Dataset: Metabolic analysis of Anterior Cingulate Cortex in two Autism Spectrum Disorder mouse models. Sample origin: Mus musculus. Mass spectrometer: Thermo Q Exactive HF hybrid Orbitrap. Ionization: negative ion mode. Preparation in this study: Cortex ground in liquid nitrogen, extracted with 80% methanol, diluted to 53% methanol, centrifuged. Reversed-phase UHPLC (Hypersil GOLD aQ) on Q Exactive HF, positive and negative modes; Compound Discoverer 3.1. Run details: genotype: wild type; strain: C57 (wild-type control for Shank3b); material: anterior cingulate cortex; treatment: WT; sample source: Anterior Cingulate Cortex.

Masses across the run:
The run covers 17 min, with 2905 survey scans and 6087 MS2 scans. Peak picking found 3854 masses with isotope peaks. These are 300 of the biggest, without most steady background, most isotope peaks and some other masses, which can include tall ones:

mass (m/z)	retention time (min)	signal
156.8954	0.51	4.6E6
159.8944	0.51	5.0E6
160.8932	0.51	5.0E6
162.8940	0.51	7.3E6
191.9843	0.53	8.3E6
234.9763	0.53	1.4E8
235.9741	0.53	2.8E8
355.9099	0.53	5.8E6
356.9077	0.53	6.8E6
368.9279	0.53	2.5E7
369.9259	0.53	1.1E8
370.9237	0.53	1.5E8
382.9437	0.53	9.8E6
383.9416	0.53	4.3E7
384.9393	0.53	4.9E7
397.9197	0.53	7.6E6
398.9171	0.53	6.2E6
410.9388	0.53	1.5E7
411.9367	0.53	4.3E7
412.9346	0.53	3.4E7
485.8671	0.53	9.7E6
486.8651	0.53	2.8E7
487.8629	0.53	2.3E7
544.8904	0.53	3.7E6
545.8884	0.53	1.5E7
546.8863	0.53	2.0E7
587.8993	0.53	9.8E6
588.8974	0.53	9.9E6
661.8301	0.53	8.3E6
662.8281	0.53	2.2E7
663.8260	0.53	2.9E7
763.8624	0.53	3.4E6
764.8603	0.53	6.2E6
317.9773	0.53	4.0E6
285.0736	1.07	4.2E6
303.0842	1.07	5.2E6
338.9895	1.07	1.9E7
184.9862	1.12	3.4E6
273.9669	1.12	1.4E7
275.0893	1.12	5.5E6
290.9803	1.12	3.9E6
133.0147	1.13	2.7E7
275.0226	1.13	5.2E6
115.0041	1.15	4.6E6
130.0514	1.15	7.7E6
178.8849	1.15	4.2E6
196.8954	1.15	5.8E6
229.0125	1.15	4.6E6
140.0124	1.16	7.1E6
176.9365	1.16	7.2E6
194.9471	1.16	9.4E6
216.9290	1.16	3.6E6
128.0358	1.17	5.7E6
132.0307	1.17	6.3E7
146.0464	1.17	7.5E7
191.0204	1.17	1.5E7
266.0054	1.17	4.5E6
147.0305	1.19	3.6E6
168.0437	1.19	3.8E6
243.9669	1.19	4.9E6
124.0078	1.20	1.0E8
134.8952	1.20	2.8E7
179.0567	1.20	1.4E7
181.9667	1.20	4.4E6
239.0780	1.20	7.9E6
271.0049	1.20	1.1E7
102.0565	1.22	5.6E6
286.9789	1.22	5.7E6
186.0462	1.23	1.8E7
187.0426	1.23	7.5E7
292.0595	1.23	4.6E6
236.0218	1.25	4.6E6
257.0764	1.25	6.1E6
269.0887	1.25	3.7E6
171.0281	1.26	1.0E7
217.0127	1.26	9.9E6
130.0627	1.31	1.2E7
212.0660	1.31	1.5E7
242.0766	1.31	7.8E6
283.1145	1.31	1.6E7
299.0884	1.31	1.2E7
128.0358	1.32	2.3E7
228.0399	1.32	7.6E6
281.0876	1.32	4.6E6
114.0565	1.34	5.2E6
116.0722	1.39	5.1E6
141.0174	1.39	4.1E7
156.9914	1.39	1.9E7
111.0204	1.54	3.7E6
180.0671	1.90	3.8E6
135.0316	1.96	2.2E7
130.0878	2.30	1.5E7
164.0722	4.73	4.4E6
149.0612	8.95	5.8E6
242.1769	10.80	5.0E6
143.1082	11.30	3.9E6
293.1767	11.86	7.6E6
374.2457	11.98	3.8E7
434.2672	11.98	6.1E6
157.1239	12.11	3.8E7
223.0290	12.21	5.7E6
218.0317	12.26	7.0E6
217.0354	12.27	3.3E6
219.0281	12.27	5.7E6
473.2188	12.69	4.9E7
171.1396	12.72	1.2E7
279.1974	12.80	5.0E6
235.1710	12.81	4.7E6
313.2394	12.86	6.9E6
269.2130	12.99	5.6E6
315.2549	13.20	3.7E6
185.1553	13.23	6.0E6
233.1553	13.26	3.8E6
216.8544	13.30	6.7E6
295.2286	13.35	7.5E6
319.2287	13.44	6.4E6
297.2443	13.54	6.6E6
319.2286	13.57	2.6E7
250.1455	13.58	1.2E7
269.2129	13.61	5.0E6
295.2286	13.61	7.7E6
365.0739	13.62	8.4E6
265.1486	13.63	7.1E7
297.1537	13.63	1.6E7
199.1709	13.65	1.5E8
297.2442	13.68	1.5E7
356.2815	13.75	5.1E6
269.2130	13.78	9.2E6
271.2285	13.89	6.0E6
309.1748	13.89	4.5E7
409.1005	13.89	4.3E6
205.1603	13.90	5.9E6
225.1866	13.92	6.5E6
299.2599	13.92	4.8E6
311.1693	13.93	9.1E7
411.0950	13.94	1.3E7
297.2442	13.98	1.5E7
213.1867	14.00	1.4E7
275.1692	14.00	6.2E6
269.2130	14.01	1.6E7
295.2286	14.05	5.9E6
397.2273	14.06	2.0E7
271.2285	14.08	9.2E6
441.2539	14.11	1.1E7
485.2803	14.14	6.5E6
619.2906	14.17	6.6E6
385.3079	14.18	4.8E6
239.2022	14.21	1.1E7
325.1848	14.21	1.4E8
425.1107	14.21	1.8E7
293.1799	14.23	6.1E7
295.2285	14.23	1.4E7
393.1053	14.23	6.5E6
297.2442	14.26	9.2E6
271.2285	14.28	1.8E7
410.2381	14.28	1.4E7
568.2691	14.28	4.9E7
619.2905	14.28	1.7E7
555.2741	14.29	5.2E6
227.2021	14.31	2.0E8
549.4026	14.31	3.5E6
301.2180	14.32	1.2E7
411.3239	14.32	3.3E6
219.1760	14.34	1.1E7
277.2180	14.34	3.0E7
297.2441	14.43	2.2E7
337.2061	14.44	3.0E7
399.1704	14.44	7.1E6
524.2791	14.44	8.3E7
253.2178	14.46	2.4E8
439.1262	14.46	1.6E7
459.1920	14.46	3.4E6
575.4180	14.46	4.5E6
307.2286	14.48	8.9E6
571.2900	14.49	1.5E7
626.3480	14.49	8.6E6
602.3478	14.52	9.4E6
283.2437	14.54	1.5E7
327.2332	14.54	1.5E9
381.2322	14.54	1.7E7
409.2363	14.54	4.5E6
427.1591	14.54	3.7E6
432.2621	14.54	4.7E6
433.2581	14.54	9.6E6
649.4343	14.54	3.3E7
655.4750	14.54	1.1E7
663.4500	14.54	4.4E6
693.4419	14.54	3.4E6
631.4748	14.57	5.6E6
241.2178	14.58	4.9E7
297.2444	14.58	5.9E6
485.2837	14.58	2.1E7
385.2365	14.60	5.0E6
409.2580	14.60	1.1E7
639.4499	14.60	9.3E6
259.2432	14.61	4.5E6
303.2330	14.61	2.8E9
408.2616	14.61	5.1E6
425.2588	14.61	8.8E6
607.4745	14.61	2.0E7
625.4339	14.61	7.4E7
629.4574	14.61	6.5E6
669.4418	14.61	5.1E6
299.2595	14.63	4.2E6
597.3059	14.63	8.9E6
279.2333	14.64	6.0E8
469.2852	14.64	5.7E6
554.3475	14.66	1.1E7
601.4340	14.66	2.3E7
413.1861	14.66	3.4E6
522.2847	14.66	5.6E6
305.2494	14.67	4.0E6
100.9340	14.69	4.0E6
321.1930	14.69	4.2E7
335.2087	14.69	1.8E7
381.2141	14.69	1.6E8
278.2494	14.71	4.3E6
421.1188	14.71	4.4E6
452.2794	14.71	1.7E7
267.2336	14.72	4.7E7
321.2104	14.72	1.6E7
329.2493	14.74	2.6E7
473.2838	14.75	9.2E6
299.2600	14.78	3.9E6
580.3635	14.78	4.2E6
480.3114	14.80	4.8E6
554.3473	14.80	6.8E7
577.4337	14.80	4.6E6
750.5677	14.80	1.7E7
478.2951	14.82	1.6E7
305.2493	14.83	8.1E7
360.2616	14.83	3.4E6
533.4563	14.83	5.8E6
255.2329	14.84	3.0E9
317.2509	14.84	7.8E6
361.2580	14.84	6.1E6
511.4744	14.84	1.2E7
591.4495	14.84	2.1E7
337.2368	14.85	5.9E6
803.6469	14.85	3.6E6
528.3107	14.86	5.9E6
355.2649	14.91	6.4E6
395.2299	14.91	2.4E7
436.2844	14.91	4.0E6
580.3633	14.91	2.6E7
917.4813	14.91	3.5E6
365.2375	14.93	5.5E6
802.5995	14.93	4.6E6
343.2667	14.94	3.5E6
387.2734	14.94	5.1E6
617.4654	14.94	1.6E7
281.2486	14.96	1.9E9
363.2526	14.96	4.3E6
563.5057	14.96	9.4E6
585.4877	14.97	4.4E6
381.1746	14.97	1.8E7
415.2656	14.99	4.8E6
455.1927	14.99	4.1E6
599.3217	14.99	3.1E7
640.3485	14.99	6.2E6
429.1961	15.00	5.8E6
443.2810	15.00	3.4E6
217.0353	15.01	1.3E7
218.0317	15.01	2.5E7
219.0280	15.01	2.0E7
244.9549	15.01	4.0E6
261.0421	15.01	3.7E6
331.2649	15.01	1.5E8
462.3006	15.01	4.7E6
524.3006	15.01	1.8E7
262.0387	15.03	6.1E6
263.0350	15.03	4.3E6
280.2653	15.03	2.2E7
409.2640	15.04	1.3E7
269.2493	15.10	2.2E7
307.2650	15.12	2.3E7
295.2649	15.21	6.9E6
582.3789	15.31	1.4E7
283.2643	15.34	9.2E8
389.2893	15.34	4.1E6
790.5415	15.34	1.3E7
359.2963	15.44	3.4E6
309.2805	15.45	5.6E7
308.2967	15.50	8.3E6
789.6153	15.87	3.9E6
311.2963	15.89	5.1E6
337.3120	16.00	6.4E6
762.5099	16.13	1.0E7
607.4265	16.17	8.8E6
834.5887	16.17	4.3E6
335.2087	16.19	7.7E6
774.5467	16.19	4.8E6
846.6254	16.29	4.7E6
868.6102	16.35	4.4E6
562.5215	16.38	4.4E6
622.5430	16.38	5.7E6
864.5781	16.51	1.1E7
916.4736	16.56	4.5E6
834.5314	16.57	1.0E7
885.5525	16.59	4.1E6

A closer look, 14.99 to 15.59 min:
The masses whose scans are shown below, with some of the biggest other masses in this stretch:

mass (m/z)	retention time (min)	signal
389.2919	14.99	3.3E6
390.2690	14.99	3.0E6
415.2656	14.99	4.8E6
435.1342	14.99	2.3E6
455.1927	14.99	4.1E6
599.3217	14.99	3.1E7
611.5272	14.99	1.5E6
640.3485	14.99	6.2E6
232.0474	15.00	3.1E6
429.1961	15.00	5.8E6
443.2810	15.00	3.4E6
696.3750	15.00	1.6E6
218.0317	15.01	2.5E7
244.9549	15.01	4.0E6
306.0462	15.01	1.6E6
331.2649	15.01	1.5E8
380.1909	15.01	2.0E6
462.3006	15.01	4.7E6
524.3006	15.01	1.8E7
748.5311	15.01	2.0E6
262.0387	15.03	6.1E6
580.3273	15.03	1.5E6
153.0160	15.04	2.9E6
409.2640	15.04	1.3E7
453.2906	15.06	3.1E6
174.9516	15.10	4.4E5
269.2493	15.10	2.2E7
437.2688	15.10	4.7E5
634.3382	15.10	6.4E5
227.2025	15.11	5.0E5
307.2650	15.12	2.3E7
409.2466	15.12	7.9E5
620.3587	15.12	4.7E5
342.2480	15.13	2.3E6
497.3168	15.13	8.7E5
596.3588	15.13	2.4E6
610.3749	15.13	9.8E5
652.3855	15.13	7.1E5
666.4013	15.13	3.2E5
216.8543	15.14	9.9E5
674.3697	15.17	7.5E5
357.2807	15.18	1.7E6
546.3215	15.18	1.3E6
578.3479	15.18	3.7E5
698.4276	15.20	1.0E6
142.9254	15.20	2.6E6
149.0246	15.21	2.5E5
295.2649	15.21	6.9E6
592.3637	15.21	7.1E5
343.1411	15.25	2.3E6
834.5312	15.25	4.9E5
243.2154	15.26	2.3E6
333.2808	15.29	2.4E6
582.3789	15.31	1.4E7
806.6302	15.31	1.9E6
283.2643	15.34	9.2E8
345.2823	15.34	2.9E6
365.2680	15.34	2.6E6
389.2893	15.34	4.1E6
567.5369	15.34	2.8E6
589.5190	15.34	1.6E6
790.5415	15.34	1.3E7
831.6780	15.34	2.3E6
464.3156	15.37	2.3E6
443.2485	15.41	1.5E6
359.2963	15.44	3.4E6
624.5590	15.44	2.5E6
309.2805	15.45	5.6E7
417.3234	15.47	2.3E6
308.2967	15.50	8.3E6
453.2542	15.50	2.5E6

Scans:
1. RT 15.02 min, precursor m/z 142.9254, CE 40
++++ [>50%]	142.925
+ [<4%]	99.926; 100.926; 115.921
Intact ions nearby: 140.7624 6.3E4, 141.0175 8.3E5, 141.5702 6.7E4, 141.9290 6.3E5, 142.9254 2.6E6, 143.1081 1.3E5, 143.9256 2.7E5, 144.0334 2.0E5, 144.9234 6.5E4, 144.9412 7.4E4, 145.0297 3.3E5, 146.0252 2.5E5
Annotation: Best ion formula, uncertain: C3BrN2-. This scan alone may not settle the call.

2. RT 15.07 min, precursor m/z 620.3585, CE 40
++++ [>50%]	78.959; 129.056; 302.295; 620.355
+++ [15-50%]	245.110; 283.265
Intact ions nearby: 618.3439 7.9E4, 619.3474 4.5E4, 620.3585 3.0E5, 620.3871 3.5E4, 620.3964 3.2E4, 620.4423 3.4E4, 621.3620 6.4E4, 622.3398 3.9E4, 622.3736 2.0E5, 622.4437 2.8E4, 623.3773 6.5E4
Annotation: Best ion formula, uncertain: C30H55NO10P-. Another ion of the same compound would help confirm this. (p = 0.55).
Peaks: 620.355 C30H55NO10P- (precursor) | 283.265 C18H35O2- | 129.056 C6H9O3- | 78.959 O3P-

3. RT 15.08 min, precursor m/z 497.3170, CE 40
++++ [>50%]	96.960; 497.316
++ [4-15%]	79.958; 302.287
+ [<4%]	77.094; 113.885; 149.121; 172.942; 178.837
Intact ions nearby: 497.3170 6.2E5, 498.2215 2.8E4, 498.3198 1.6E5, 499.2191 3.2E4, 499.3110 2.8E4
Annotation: Tentative formulas, best first: C24H49O8S-, score 0.15. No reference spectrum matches.

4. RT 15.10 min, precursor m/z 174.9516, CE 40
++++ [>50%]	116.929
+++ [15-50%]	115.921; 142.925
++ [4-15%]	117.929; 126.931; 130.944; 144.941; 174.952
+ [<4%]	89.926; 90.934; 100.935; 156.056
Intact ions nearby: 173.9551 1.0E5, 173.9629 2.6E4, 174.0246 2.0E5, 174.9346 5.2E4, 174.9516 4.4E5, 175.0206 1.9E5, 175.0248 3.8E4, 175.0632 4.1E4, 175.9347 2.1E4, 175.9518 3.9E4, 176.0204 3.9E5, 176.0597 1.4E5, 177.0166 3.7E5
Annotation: Likely inorganic or metal-containing ion. (p = 0.80)

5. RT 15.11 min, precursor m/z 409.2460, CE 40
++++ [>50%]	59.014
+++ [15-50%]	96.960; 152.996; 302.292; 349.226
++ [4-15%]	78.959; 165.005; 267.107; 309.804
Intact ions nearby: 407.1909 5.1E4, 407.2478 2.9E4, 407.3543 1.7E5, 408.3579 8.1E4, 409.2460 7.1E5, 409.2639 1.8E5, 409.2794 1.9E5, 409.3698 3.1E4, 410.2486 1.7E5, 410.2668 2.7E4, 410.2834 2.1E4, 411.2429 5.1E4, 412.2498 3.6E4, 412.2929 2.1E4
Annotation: Precursor loses C2H4O2 to 349.226. Formula: undetermined. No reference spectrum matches.

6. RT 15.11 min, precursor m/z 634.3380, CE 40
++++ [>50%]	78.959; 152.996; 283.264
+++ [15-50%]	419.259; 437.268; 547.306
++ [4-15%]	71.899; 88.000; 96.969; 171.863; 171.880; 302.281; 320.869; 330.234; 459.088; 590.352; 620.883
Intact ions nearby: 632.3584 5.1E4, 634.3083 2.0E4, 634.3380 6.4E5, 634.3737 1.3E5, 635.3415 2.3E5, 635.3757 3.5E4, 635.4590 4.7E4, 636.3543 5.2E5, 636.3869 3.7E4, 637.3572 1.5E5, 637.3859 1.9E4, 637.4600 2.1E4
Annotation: Best ion formula, uncertain: C30H53NO11P-.
Peaks: 547.306 C27H48O9P- loss of C3H5NO2 | 437.268 C21H42O7P- | 419.259 C21H40O6P- | 283.264 C18H35O2- | 152.996 C3H6O5P- | 96.969 H2O4P- | 78.959 O3P-

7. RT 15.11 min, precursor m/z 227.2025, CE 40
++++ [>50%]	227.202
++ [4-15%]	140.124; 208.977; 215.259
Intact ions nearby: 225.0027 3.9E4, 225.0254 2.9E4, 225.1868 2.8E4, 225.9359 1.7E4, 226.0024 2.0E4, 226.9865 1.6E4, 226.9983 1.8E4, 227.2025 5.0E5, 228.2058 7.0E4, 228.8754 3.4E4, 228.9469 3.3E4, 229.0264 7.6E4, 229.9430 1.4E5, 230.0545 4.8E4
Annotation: Best ion formula, uncertain: C14H27O2-.

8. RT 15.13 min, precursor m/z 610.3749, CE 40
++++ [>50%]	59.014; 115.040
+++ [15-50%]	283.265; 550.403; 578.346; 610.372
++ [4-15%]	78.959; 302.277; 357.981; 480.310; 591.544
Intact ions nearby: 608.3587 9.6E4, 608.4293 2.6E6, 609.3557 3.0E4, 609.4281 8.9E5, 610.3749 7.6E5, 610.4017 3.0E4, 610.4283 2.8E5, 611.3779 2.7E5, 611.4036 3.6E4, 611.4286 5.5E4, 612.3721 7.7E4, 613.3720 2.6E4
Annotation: Tentative formulas, best first: C29H57NO10P-, score 0.90. If C29H57NO10P-: assigned product ions: 480.310 C23H47NO7P-, 283.265 C18H35O2-, 115.040 C5H7O3-, 78.959 O3P-, 59.014 C2H3O2-. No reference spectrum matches.

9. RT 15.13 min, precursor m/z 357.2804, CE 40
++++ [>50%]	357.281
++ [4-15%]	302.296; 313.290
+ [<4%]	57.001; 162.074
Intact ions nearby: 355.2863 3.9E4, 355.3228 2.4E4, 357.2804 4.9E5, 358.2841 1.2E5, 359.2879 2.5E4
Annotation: Composition C24H37O2-; not identified further. This scan alone may not settle the call.

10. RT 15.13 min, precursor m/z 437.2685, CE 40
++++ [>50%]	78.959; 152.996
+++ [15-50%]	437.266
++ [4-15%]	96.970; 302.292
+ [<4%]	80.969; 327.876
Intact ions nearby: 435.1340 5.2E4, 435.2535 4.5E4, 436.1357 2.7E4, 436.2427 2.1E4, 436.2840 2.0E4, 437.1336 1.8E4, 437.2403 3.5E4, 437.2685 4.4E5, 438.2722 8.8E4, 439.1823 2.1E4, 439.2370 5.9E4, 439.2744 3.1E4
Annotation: Comes out with scan 6, which has this ion among its fragments, so it may be a piece broken off in the ion source. Going by this scan only: Composition C21H42O7P-; not identified further. (p = 1.00). Likely class: Glycerophospholipids.
Peaks: 437.266 C21H42O7P- (precursor) | 152.996 C3H6O5P- | 96.970 H2O4P- | 78.959 O3P-

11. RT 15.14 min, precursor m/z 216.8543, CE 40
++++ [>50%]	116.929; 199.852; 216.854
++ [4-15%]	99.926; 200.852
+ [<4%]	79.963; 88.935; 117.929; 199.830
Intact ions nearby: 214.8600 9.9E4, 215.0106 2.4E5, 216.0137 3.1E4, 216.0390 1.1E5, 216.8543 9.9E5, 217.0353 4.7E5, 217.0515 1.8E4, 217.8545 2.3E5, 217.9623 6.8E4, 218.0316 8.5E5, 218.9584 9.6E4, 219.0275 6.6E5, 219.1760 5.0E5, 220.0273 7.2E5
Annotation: Likely inorganic or metal-containing ion. (p = 0.80)

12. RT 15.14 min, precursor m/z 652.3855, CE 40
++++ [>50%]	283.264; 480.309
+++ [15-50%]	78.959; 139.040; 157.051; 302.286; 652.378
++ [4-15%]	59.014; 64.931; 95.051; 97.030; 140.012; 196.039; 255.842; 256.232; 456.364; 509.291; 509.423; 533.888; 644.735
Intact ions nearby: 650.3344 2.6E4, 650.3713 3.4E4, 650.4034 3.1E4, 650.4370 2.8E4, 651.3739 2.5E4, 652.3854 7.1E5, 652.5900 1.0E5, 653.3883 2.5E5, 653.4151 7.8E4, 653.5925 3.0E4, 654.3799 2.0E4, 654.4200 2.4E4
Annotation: Best ion formula, uncertain: C31H59NO11P-. (p = 0.72). Likely class: Glycerophospholipids. This scan alone may not settle the call.
Peaks: 652.378 C31H59NO11P- (precursor) | 509.291 C24H46O9P- | 480.309 C27H44O7-• | 302.286 C21H36N- | 283.264 C18H35O2- | 196.039 C5H11NO5P- | 157.051 C7H9O4- | 140.012 C2H7NO4P- | 139.040 C7H7O3- | 97.030 C5H5O2- | 95.051 C6H7O- | 78.959 O3P- | 59.014 C2H3O2-

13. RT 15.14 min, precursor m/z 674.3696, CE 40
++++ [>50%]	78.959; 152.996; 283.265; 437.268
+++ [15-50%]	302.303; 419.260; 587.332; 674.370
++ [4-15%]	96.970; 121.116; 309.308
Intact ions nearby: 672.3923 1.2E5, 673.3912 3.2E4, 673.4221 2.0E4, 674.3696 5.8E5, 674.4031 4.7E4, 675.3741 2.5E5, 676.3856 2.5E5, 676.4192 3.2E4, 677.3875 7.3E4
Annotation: Tentatively the lipid PE 26:1;O3 (C31H60NO11P, [M+Na-2H]-). Another ion of the same compound would help confirm this. (p = 0.57).
Peaks: 674.370 C31H58NNaO11P- (precursor) | 437.268 C21H42O7P- | 283.265 C18H35O2- | 96.970 H2O4P- | 78.959 O3P-

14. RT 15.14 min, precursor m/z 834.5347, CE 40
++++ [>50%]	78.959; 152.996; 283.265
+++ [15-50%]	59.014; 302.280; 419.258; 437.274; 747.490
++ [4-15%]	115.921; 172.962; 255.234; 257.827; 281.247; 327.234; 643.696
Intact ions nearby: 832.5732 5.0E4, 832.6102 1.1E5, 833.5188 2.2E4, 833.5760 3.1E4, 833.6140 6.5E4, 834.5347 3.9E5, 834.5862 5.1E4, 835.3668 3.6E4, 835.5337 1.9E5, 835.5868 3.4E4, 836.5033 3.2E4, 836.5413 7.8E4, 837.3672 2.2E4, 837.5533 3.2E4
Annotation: Ion C46H77NO10P-, likely [M-H]- of C46H78NO10P; structure open. (p = 0.96). Likely class: Glycerophospholipids.
Peaks: 437.274 C31H35NO-• | 419.258 C21H40O6P- | 327.234 C22H31O2- | 283.265 C18H35O2- | 255.234 C16H31O2- | 152.996 C3H6O5P- | 78.959 O3P- | 59.014 C2H3O2-

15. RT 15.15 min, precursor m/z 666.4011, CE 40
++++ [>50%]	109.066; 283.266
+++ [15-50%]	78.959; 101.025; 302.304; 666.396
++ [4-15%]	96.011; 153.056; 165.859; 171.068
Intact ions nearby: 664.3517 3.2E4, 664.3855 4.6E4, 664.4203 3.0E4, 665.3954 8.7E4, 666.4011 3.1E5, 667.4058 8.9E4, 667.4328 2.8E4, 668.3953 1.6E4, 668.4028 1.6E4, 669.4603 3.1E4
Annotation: Tentatively the lipid PC 23:1;O (C31H60NO9P, [M+HCOO]-). Another ion of the same compound would help confirm this. (p = 0.65).
Peaks: 666.396 C32H61NO11P- (precursor) | 283.266 C18H35O2- | 153.056 C8H9O3- | 109.066 C7H9O- | 101.025 C4H5O3- | 78.959 O3P-

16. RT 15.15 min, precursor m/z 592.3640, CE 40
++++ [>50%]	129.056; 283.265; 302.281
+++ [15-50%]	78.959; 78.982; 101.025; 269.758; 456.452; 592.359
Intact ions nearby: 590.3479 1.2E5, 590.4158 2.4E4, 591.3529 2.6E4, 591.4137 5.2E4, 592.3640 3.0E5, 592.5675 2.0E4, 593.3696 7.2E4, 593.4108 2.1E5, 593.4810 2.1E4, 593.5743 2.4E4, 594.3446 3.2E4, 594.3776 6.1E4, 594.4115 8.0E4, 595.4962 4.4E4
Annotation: Tentatively the lipid PE 24:1;O (C29H56NO9P, [M-H]-). (p = 0.75).
Peaks: 592.359 C29H55NO9P- (precursor) | 283.265 C18H35O2- | 129.056 C6H9O3- | 101.025 C4H5O3- | 78.959 O3P-

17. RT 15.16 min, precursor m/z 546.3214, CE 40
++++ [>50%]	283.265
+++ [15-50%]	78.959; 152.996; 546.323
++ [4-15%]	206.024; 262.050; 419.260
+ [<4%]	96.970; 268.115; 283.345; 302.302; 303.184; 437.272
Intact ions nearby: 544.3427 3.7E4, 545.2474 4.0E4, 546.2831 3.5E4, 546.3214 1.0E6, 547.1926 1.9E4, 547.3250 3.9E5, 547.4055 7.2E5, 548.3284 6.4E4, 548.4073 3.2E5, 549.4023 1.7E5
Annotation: Best ion formula, uncertain: C27H49NO8P-. (p = 0.51). Likely class: Glycerophospholipids.
Peaks: 546.323 C27H49NO8P- (precursor) | 283.265 C18H35O2- | 262.050 C9H13NO6P- | 206.024 C6H9NO5P- | 152.996 C3H6O5P- | 78.959 O3P-

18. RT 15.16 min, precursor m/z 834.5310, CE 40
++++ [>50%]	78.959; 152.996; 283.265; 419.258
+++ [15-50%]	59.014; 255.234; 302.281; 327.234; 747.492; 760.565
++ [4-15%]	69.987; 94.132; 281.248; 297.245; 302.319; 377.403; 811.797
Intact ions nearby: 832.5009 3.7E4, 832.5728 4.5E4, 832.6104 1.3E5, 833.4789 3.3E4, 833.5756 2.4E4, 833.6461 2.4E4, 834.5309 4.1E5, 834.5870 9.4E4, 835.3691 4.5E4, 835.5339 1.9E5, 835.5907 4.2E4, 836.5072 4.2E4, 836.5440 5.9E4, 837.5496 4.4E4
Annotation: Ion C46H77NO10P-, likely [M-H]- of C46H78NO10P; structure open. (p = 0.96). Likely class: Glycerophospholipids.
Peaks: 419.258 C21H40O6P- | 327.234 C22H31O2- | 297.245 C18H33O3- | 283.265 C18H35O2- | 255.234 C16H31O2- | 152.996 C3H6O5P- | 78.959 O3P- | 59.014 C2H3O2-

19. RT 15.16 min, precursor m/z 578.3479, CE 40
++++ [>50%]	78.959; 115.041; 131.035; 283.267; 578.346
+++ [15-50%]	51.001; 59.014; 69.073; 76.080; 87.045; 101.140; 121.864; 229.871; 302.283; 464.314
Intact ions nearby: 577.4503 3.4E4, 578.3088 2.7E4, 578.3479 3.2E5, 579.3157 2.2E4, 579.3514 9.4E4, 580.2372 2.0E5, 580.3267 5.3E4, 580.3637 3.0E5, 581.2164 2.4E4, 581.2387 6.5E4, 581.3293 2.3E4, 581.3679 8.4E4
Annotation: Formula: undetermined. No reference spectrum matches.

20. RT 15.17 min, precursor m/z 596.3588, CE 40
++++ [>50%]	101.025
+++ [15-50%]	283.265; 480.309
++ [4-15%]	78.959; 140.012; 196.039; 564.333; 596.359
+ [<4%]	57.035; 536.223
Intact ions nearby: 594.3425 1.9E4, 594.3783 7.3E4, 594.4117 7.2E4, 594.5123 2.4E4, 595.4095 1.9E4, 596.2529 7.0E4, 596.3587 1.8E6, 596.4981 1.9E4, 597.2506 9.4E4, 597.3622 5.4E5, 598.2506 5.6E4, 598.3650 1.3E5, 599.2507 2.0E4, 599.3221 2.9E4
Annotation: Best ion formula, uncertain: C28H55NO10P-. (p = 0.85). Likely class: Glycerophospholipids.
Peaks: 596.359 C28H55NO10P- (precursor) | 564.333 C27H51NO9P- loss of CH4O | 480.309 C27H44O7-• | 283.265 C18H35O2- | 196.039 C5H11NO5P- | 140.012 C2H7NO4P- | 101.025 C4H5O3- | 78.959 O3P-

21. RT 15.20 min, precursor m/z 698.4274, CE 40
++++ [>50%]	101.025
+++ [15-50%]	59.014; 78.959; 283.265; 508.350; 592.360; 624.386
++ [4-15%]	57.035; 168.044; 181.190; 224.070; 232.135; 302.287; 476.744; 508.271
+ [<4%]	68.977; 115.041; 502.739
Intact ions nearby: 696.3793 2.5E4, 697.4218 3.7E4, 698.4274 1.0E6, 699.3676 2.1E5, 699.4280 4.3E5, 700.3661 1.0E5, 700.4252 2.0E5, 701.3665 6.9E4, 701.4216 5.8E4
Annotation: Precursor ion composition C33H65NO12P-; no structure assigned.
Peaks: 508.350 C25H50NO9- | 508.271 C23H43NO9P- | 283.265 C18H35O2- | 232.135 C14H18NO2- | 224.070 C7H15NO5P- | 168.044 C4H11NO4P- | 101.025 C4H5O3- | 78.959 O3P- | 59.014 C2H3O2- | 57.035 C3H5O-

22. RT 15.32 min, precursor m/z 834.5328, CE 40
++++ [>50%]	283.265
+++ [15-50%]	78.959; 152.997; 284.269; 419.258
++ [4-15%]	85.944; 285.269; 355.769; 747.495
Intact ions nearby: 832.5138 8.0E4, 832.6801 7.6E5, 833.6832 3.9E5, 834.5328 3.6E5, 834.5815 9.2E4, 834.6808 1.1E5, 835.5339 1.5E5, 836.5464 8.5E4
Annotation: Ion C46H77NO10P-, likely [M-H]- of C46H78NO10P; structure open. (p = 0.93). Likely class: Glycerophospholipids.
Peaks: 419.258 C21H40O6P- | 283.265 C18H35O2- | 152.997 C3H6O5P- | 78.959 O3P-

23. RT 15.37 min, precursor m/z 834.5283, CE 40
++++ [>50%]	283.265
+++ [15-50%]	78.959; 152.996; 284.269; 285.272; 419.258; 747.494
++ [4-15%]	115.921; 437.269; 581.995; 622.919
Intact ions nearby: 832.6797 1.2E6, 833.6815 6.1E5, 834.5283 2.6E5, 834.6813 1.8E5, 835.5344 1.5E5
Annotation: Ion C46H77NO10P-, likely [M-H]- of C46H78NO10P; structure open. (p = 0.95).
Peaks: 437.269 C21H42O7P- | 419.258 C21H40O6P- | 283.265 C18H35O2- | 152.996 C3H6O5P- | 78.959 O3P-

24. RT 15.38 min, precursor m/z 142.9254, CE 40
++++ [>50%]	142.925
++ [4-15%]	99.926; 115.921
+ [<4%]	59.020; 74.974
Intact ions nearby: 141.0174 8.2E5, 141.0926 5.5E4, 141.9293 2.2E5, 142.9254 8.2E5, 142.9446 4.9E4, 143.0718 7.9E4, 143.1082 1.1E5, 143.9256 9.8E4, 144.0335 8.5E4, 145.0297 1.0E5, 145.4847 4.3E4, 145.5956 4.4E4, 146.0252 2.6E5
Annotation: Likely inorganic or metal-containing ion. (p = 0.65)

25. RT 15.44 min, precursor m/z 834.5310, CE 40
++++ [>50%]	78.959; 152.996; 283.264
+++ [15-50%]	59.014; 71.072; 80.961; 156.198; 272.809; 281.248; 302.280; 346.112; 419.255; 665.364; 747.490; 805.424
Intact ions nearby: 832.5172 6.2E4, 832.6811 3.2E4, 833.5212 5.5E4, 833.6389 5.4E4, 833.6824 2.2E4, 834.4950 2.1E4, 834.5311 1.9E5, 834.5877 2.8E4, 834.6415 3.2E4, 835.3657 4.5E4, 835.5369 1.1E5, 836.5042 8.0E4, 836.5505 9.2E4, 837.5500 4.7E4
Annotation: Ion C46H77NO10P-, likely [M-H]- of C46H78NO10P; structure open. (p = 0.86).
Peaks: 283.264 C18H35O2- | 152.996 C3H6O5P- | 78.959 O3P- | 59.014 C2H3O2-

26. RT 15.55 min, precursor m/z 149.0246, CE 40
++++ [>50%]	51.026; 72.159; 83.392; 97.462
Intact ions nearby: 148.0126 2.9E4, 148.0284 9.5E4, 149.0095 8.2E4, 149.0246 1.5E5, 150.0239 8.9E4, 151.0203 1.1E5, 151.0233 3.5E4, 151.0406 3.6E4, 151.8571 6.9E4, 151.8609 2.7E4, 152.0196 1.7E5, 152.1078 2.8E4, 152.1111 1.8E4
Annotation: Best ion formula, uncertain: C8H5O3-. May be an in-source fragment. Some main peaks are unassigned, so the spectrum may be mixed.

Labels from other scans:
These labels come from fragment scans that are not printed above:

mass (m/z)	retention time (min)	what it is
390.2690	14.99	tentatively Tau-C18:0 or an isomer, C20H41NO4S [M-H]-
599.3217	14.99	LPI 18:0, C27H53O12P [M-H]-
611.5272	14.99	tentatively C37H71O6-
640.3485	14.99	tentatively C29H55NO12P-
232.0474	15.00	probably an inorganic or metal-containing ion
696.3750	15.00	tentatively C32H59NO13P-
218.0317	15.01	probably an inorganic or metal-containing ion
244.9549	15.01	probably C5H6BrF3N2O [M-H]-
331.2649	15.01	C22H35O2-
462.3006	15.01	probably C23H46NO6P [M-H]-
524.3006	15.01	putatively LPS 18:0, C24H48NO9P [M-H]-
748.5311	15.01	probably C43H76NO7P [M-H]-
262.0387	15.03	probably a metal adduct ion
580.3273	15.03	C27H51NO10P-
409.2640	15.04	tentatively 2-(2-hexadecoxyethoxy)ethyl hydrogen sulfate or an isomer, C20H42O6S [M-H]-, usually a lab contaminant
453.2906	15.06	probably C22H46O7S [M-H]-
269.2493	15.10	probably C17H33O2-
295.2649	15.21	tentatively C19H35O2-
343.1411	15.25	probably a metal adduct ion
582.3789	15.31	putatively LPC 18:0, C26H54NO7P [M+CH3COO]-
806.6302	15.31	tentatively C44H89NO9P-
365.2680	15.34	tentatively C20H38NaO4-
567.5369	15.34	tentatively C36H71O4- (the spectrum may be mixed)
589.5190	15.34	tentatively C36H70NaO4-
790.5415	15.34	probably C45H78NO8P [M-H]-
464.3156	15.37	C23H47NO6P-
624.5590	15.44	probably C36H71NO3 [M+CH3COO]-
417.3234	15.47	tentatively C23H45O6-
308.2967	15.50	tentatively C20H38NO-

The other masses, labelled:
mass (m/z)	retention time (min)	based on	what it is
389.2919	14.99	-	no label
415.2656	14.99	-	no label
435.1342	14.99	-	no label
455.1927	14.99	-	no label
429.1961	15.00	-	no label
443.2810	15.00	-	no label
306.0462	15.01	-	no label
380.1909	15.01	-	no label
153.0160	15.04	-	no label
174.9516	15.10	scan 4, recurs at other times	probably an inorganic or metal-containing ion (perhaps background, or a peak's tail)
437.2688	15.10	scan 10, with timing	C21H42O7P-, probably an in-source fragment of the molecule that gives 634.3382 (tentatively C30H53NO11P-)
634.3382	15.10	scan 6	tentatively C30H53NO11P-
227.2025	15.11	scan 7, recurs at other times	tentatively C14H27O2- (perhaps background, or a peak's tail)
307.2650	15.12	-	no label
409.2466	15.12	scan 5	no label
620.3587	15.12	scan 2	tentatively C30H55NO10P-
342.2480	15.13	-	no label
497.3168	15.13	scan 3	no label
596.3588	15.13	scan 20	tentatively C28H55NO10P-
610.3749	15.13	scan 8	no label
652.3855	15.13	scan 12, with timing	probably [M-H]- of the molecule that gives 674.3697 (tentatively PE 26:1;O3)
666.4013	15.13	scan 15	tentatively PC 23:1;O, C31H60NO9P [M+HCOO]-
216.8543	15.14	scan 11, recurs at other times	probably an inorganic or metal-containing ion (perhaps background, or a peak's tail)
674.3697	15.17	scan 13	tentatively PE 26:1;O3, C31H60NO11P [M+Na-2H]-
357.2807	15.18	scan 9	probably C24H37O2-
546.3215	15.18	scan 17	tentatively C27H49NO8P-
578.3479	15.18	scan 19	no label
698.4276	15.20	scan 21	C33H65NO12P-
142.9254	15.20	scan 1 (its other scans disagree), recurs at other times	tentatively C3BrN2- (perhaps background, or a peak's tail)
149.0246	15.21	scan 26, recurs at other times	tentatively C8H5O3- (the spectrum may be mixed) (perhaps background, or a peak's tail)
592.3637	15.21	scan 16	tentatively PE 24:1;O, C29H56NO9P [M-H]-
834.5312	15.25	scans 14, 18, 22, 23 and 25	probably C46H78NO10P [M-H]-
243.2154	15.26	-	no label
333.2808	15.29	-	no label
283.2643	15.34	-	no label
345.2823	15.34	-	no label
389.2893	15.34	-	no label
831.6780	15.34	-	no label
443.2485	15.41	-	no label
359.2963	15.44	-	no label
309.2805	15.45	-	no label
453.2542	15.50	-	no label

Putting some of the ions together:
- At 15.17 min, 2 masses probably come from one molecule, tentatively PE 26:1;O3 (C31H60NO11P): 674.3697 [M+Na-2H]- and 652.3855 [M-H]-.